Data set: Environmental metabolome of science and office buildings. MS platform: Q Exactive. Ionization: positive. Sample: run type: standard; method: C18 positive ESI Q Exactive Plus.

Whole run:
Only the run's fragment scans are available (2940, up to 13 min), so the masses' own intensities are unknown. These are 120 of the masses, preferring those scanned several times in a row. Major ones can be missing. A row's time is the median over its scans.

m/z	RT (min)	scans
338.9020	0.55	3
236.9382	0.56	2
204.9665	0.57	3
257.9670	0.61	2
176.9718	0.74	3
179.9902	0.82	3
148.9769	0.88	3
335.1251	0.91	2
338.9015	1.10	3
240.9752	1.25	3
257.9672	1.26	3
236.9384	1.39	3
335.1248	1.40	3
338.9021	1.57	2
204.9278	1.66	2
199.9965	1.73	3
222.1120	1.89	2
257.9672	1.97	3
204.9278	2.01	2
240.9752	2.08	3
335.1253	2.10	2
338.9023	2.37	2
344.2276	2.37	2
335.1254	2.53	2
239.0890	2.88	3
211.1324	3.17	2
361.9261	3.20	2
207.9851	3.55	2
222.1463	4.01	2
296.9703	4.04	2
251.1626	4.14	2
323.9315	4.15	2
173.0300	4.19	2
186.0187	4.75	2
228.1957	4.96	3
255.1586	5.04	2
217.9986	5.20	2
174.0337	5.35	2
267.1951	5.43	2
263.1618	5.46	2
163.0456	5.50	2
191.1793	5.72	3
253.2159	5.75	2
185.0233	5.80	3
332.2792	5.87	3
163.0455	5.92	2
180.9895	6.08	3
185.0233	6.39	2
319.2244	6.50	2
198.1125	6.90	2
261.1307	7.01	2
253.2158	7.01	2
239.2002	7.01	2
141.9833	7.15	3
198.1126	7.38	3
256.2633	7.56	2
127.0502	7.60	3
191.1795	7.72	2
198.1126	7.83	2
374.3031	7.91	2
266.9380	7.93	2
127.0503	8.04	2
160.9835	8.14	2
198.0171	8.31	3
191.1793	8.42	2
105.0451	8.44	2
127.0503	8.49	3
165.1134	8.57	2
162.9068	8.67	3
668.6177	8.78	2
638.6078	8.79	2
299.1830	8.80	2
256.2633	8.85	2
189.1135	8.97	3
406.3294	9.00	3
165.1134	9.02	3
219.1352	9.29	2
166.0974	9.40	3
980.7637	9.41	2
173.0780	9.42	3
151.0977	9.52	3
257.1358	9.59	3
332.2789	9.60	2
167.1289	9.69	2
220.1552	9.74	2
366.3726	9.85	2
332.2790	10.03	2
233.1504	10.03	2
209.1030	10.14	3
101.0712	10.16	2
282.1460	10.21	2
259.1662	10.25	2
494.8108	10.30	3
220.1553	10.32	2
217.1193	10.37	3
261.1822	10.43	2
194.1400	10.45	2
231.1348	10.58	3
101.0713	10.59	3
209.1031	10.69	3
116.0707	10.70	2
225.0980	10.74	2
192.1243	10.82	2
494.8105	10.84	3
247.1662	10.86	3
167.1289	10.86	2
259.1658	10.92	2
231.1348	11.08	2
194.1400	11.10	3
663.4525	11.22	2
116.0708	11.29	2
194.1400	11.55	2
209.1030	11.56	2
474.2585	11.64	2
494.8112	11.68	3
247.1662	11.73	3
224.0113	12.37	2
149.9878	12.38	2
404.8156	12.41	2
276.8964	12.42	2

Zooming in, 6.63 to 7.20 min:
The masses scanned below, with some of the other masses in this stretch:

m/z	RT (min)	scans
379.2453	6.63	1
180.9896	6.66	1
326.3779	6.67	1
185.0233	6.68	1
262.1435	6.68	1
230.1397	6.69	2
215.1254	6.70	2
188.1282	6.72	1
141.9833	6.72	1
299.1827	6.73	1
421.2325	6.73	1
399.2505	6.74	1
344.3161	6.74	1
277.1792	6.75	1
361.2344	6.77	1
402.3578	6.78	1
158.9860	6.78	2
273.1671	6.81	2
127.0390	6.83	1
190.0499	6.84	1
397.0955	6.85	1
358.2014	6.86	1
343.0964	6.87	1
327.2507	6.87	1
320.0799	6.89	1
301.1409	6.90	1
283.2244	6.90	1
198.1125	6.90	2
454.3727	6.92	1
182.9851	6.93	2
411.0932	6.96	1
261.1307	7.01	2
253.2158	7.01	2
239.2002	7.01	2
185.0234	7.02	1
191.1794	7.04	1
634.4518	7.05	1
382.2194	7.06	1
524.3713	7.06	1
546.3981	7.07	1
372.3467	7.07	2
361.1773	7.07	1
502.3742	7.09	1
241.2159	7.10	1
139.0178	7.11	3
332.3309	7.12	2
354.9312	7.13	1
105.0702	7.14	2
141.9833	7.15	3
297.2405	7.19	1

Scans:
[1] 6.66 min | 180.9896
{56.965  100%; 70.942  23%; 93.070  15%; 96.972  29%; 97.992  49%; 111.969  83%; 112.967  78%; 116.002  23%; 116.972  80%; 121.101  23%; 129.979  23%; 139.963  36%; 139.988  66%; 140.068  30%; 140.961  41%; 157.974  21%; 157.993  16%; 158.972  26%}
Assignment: Probably not a sample metabolite as such: calcium adduct ion, CaC3H6N2O3Na+. Estimated probability 0.51.

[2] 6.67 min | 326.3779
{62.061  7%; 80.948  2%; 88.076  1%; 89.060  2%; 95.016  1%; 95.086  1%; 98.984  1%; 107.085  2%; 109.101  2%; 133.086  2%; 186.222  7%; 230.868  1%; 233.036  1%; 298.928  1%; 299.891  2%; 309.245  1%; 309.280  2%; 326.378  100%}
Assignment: Best ion formula, uncertain: C22H48N+. A better scan would help confirm this.

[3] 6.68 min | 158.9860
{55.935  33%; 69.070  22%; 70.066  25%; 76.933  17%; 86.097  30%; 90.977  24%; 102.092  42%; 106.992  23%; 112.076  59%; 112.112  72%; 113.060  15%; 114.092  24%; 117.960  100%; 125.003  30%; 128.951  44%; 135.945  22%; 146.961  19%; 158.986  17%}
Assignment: No annotation.

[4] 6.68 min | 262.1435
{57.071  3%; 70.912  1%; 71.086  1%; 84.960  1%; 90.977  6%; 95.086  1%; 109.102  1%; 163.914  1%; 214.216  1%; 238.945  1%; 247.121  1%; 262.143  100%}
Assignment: Small ions: 95.086 C7H11+, 71.086 C5H11+, 57.071 C4H9+.

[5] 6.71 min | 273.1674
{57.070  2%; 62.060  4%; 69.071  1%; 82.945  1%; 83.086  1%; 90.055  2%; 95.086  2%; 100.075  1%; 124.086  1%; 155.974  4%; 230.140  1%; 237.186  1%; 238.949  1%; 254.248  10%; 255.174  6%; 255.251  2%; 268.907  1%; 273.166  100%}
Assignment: Small ions: 95.086 C7H11+, 83.086 C6H11+, 69.071 C5H9+, 62.060 C2H8NO+, 57.070 C4H9+.

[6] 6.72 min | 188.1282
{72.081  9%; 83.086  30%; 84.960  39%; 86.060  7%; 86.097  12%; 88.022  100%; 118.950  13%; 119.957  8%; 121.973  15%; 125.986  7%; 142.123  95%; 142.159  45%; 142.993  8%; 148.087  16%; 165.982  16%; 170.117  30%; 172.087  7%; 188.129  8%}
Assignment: Ion C9H18NO3+, likely [M+H]+ of C9H17NO3; structure open.

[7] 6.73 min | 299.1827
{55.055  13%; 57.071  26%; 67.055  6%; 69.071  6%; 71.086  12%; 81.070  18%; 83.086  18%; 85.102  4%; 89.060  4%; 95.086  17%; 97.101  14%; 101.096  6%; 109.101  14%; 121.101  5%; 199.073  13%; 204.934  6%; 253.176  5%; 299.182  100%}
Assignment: Small ions: 121.101 C9H13+, 109.101 C8H13+, 97.101 C7H13+, 95.086 C7H11+, 89.060 C4H9O2+, 85.102 C6H13+, 83.086 C6H11+, 81.070 C6H9+, 71.086 C5H11+, 69.071 C5H9+, 67.055 C5H7+, 57.071 C4H9+, 55.055 C4H7+.

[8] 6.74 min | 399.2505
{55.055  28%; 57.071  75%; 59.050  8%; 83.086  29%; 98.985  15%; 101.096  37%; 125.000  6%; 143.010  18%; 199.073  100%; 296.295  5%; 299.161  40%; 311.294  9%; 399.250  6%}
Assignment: [M+H]+ of C18H39O7P, probably Tri(butoxyethyl)phosphate, CCCCOCCOP(=O)(OCCOCCCC)OCCOCCCC. Estimated probability 0.80. Likely class: Organic phosphoric acids and derivatives.
Chance of each structure for C18H39O7P [M+H]+: Tri(butoxyethyl)phosphate, CCCCOCCOP(=O)(OCCOCCCC)OCCOCCCC 0.80; not listed 0.20
Assigned peaks: 55.055 C4H7+; 57.071 C4H9+; 59.050 C3H7O+; 83.086 C6H11+; 98.985 H4O4P+; 101.096 C6H13O+; 125.000 C2H6O4P+; 143.010 C2H8O5P+; 199.073 C6H16O5P+; 299.161 C12H28O6P+ (C6H12O lost); 399.250 C18H40O7P+ (precursor)

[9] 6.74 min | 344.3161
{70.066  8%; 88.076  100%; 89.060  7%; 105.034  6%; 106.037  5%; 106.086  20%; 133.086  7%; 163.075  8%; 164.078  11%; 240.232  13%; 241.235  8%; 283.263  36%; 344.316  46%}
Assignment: [M+H]+ of C20H41NO3; a weak lead is N,N-bis(2-hydroxyethyl)hexadecanamide, CCCCCCCCCCCCCCCC(=O)N(CCO)CCO or something close to it. Estimated probability 0.53. Likely class: Fatty Acyls.
Assigned peaks: 70.066 C4H8N+; 88.076 C4H10NO+; 106.086 C4H12NO2+; 240.232 C15H30NO+ (C5H12O2 lost); 283.263 C18H35O2+ (C2H7NO lost); 344.316 C20H42NO3+ (precursor)

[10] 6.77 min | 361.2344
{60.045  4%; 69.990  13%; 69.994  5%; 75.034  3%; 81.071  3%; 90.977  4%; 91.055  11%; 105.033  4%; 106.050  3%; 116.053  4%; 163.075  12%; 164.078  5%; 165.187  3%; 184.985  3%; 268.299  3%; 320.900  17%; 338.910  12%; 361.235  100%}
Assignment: Best ion formula, uncertain: C20H34NaO4+. A better scan would help confirm this.

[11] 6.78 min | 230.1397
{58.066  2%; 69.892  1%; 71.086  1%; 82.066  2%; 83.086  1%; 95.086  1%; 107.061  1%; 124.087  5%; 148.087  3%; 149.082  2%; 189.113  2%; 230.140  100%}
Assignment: Best ion formula, uncertain: C12H16N5+. Estimated probability 0.67.
Assigned peaks: 58.066 C3H8N+ (C9H8N4 lost); 71.086 C5H11+ (C7H5N5 lost); 82.066 C5H8N+ (C7H8N4 lost); 83.086 C6H11+ (C6H5N5 lost); 95.086 C7H11+ (C5H5N5 lost); 107.061 C6H7N2+ (C6H9N3 lost); 124.087 C6H10N3+ (C6H6N2 lost); 148.087 C8H10N3+ (C4H6N2 lost); 149.082 C7H9N4+ (C5H7N lost); 189.113 C10H13N4+ (C2H3N lost); 230.140 C12H16N5+ (precursor)

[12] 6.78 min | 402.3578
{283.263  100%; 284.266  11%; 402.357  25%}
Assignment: Best ion formula, uncertain: C23H48NO4+. Estimated probability 0.76.
Assigned peaks: 283.263 C18H35O2+ (C5H13NO2 lost); 402.357 C23H48NO4+ (precursor)

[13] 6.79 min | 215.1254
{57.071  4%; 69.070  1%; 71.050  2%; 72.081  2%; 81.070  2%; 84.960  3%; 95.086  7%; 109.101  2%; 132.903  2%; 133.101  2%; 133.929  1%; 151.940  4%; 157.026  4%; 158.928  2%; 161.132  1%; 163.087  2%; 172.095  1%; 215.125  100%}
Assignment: Best ion formula, uncertain: C9H20NaO4+.

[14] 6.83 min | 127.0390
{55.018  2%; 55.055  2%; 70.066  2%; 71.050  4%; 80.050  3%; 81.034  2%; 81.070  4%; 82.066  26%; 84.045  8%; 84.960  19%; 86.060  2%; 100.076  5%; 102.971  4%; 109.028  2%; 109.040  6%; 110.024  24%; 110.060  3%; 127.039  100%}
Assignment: Best ion formula, uncertain: C6H7O3+. A better scan would help confirm this.

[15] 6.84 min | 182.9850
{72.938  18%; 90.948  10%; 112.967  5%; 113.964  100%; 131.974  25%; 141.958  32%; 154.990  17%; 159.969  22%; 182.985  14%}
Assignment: Likely inorganic or metal-containing ion. Estimated probability 0.80.

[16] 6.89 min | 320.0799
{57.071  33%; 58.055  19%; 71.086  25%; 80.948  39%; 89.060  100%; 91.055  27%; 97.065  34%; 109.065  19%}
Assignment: Small ions: 109.065 C7H9O+, 91.055 C7H7+, 89.060 C4H9O2+, 71.086 C5H11+, 57.071 C4H9+.

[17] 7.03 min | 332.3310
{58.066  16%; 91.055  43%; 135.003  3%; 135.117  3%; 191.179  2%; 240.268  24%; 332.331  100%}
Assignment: [M]+ of C23H42N; probably Benzyl-dimethyl-tetradecylammonium, CCCCCCCCCCCCCC[N+](C)(C)Cc1ccccc1 or a near isomer. Estimated probability 0.83. Likely class: Benzene and substituted derivatives.
Assigned peaks: 58.066 C3H8N+; 91.055 C7H7+; 135.117 C10H15+ (C13H27N lost); 240.268 C16H34N+ (C7H8 lost); 332.331 C23H42N+ (precursor)

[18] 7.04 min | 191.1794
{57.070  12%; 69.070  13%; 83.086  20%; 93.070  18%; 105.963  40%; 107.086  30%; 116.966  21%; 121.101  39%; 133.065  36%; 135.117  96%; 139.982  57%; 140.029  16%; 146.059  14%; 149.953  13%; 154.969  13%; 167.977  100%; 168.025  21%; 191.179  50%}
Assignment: Best ion formula, uncertain: C14H23+.

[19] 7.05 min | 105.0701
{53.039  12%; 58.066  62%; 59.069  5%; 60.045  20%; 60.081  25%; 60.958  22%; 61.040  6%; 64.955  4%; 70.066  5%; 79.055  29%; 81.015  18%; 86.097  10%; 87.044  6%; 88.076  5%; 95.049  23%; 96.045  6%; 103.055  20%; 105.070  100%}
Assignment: Small ions: 103.055 C8H7+, 79.055 C6H7+, 53.039 C4H5+.

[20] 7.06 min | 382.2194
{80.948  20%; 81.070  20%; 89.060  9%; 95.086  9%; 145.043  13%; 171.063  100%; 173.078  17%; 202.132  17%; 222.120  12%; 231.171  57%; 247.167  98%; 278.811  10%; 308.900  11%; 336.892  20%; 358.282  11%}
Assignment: Small ions: 95.086 C7H11+, 89.060 C4H9O2+, 81.070 C6H9+.

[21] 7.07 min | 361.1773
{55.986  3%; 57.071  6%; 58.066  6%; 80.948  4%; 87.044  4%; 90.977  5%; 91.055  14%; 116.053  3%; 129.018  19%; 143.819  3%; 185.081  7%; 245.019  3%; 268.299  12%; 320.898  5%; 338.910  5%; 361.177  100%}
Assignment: Best ion formula, uncertain: C22H26NaO3+. This ion alone may not settle the call.

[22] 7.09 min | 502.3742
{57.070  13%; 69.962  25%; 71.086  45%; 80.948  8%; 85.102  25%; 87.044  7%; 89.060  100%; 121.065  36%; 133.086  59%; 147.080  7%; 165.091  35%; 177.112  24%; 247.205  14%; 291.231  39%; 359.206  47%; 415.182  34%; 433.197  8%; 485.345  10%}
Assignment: Ion C27H52NO7+, likely [M+NH4]+ of C27H48O7; structure open. Estimated probability 0.95. Likely class: Benzene and substituted derivatives.
Chance of each structure for C27H48O7 [M+NH4]+: CCCCCCC(C)(C)c1ccc(OCCOCCOCCOCCOCCOCCO)cc1 0.21; CCCCCCCCCc1ccc(OCCOCCOCCOCCOCCOCCO)cc1 0.14; not listed 0.65
Assigned peaks: 57.070 C4H9+; 71.086 C5H11+; 85.102 C6H13+; 87.044 C4H7O2+; 121.065 C8H9O+; 147.080 C10H11O+; 165.091 C10H13O2+; 359.206 C18H31O7+ (C9H21N lost)

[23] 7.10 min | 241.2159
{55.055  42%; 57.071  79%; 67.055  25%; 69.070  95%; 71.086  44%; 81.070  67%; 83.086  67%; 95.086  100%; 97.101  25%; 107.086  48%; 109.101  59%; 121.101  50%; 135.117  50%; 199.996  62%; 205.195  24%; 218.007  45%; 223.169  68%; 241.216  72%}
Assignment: Composition C15H29O2+; not identified further. Estimated probability 1.00.
Assigned peaks: 55.055 C4H7+ (C11H22O2 lost); 57.071 C4H9+ (C11H20O2 lost); 67.055 C5H7+ (C10H22O2 lost); 69.070 C5H9+ (C10H20O2 lost); 71.086 C5H11+ (C10H18O2 lost); 81.070 C6H9+ (C9H20O2 lost); 83.086 C6H11+ (C9H18O2 lost); 95.086 C7H11+ (C8H18O2 lost); 97.101 C7H13+ (C8H16O2 lost); 107.086 C8H11+; 109.101 C8H13+ (C7H16O2 lost); 121.101 C9H13+; 205.195 C15H25+ (2 H2O lost); 241.216 C15H29O2+ (precursor)

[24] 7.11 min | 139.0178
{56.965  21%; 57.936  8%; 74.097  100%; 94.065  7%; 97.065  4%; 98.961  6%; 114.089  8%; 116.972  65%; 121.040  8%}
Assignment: No annotation.

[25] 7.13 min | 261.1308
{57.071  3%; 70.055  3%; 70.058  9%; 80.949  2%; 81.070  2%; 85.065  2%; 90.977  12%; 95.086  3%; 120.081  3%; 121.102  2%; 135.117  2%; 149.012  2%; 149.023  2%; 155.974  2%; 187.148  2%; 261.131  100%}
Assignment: Small ions: 135.117 C10H15+, 121.102 C9H13+, 120.081 C8H10N+, 95.086 C7H11+, 85.065 C5H9O+, 81.070 C6H9+, 57.071 C4H9+.

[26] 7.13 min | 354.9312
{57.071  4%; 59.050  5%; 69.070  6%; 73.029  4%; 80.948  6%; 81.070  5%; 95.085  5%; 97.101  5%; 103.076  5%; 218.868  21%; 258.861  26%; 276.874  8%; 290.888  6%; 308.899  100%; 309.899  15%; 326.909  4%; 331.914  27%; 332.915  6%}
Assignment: Likely inorganic or metal-containing ion. Estimated probability 0.80.

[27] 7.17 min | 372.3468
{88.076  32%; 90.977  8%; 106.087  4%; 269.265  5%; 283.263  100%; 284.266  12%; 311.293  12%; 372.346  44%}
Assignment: Ion C22H46NO3+, likely [M+H]+ of C22H45NO3; structure open. Estimated probability 0.86.
Chance of each structure: N,N-bis(2-hydroxyethyl)octadecanamide, CCCCCCCCCCCCCCCCCC(=O)N(CCO)CCO as [M+H]+ 0.07; 2-(2-hydroxyethylamino)ethyl octadecanoate, CCCCCCCCCCCCCCCCCC(=O)OCCNCCO as [M+H]+ 0.07; 2-hexadecanoyloxyethyl-(2-hydroxyethyl)-dimethylazanium, CCCCCCCCCCCCCCCC(=O)OCC[N+](C)(C)CCO as [M]+ 0.03; not listed 0.83
Assigned peaks: 88.076 C4H10NO+; 106.087 C4H12NO2+; 283.263 C18H35O2+ (C4H11NO lost); 372.346 C22H46NO3+ (precursor)

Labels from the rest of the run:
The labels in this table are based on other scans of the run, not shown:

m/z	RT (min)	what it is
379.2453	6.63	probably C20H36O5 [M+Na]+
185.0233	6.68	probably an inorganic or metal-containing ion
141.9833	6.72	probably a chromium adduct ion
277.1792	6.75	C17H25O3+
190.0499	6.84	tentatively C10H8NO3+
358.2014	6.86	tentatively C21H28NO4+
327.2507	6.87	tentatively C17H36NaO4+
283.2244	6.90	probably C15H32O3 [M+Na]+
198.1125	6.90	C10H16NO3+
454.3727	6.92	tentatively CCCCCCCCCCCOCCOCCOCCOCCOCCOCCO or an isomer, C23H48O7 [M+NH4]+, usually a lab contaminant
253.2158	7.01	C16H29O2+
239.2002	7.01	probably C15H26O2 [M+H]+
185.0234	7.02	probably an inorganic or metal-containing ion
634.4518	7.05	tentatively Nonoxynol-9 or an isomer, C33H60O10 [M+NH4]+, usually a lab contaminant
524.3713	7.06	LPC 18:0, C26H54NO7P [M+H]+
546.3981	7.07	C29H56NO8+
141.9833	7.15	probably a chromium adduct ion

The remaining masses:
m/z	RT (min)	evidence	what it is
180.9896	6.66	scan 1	probably a calcium adduct ion
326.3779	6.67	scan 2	tentatively C22H48N+
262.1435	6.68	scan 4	no label
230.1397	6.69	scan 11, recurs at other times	tentatively C12H16N5+ (perhaps background, or a peak's tail)
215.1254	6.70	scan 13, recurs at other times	tentatively C9H20NaO4+ (perhaps background, or a peak's tail)
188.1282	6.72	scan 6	probably C9H17NO3 [M+H]+
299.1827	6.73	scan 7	no label
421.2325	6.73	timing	probably [M+Na]+ of the molecule that gives 399.2505 (likely Tri(butoxyethyl)phosphate), usually a lab contaminant
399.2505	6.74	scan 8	likely Tri(butoxyethyl)phosphate, C18H39O7P [M+H]+, usually a lab contaminant
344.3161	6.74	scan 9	tentatively N,N-bis(2-hydroxyethyl)hexadecanamide or an isomer, C20H41NO3 [M+H]+, usually a lab contaminant
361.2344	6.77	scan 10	tentatively C20H34NaO4+
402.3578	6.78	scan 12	tentatively C23H48NO4+
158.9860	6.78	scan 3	no label
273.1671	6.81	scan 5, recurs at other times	no label (perhaps background, or a peak's tail)
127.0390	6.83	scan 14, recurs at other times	tentatively C6H7O3+ (perhaps background, or a peak's tail)
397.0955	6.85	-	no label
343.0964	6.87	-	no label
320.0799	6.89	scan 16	no label
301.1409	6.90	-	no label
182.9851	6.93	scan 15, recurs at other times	probably an inorganic or metal-containing ion (perhaps background, or a peak's tail)
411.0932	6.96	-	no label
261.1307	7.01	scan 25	no label
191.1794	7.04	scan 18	tentatively C14H23+
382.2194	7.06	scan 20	no label
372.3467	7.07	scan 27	probably C22H45NO3 [M+H]+
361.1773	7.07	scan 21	tentatively C22H26NaO3+
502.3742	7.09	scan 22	probably C27H48O7 [M+NH4]+
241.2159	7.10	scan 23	C15H29O2+
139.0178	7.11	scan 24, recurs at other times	no label (perhaps background, or a peak's tail)
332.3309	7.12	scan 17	likely Benzyl-dimethyl-tetradecylammonium or an isomer, C23H42N [M]+, usually a lab contaminant
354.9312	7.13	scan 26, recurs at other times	probably an inorganic or metal-containing ion (perhaps background, or a peak's tail)
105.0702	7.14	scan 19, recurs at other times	no label (perhaps background, or a peak's tail)
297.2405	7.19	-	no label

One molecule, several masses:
- At 6.74 min, 2 masses probably come from one molecule, likely Tri(butoxyethyl)phosphate (C18H39O7P), usually a lab contaminant: 399.2505 [M+H]+ and 421.2325 [M+Na]+.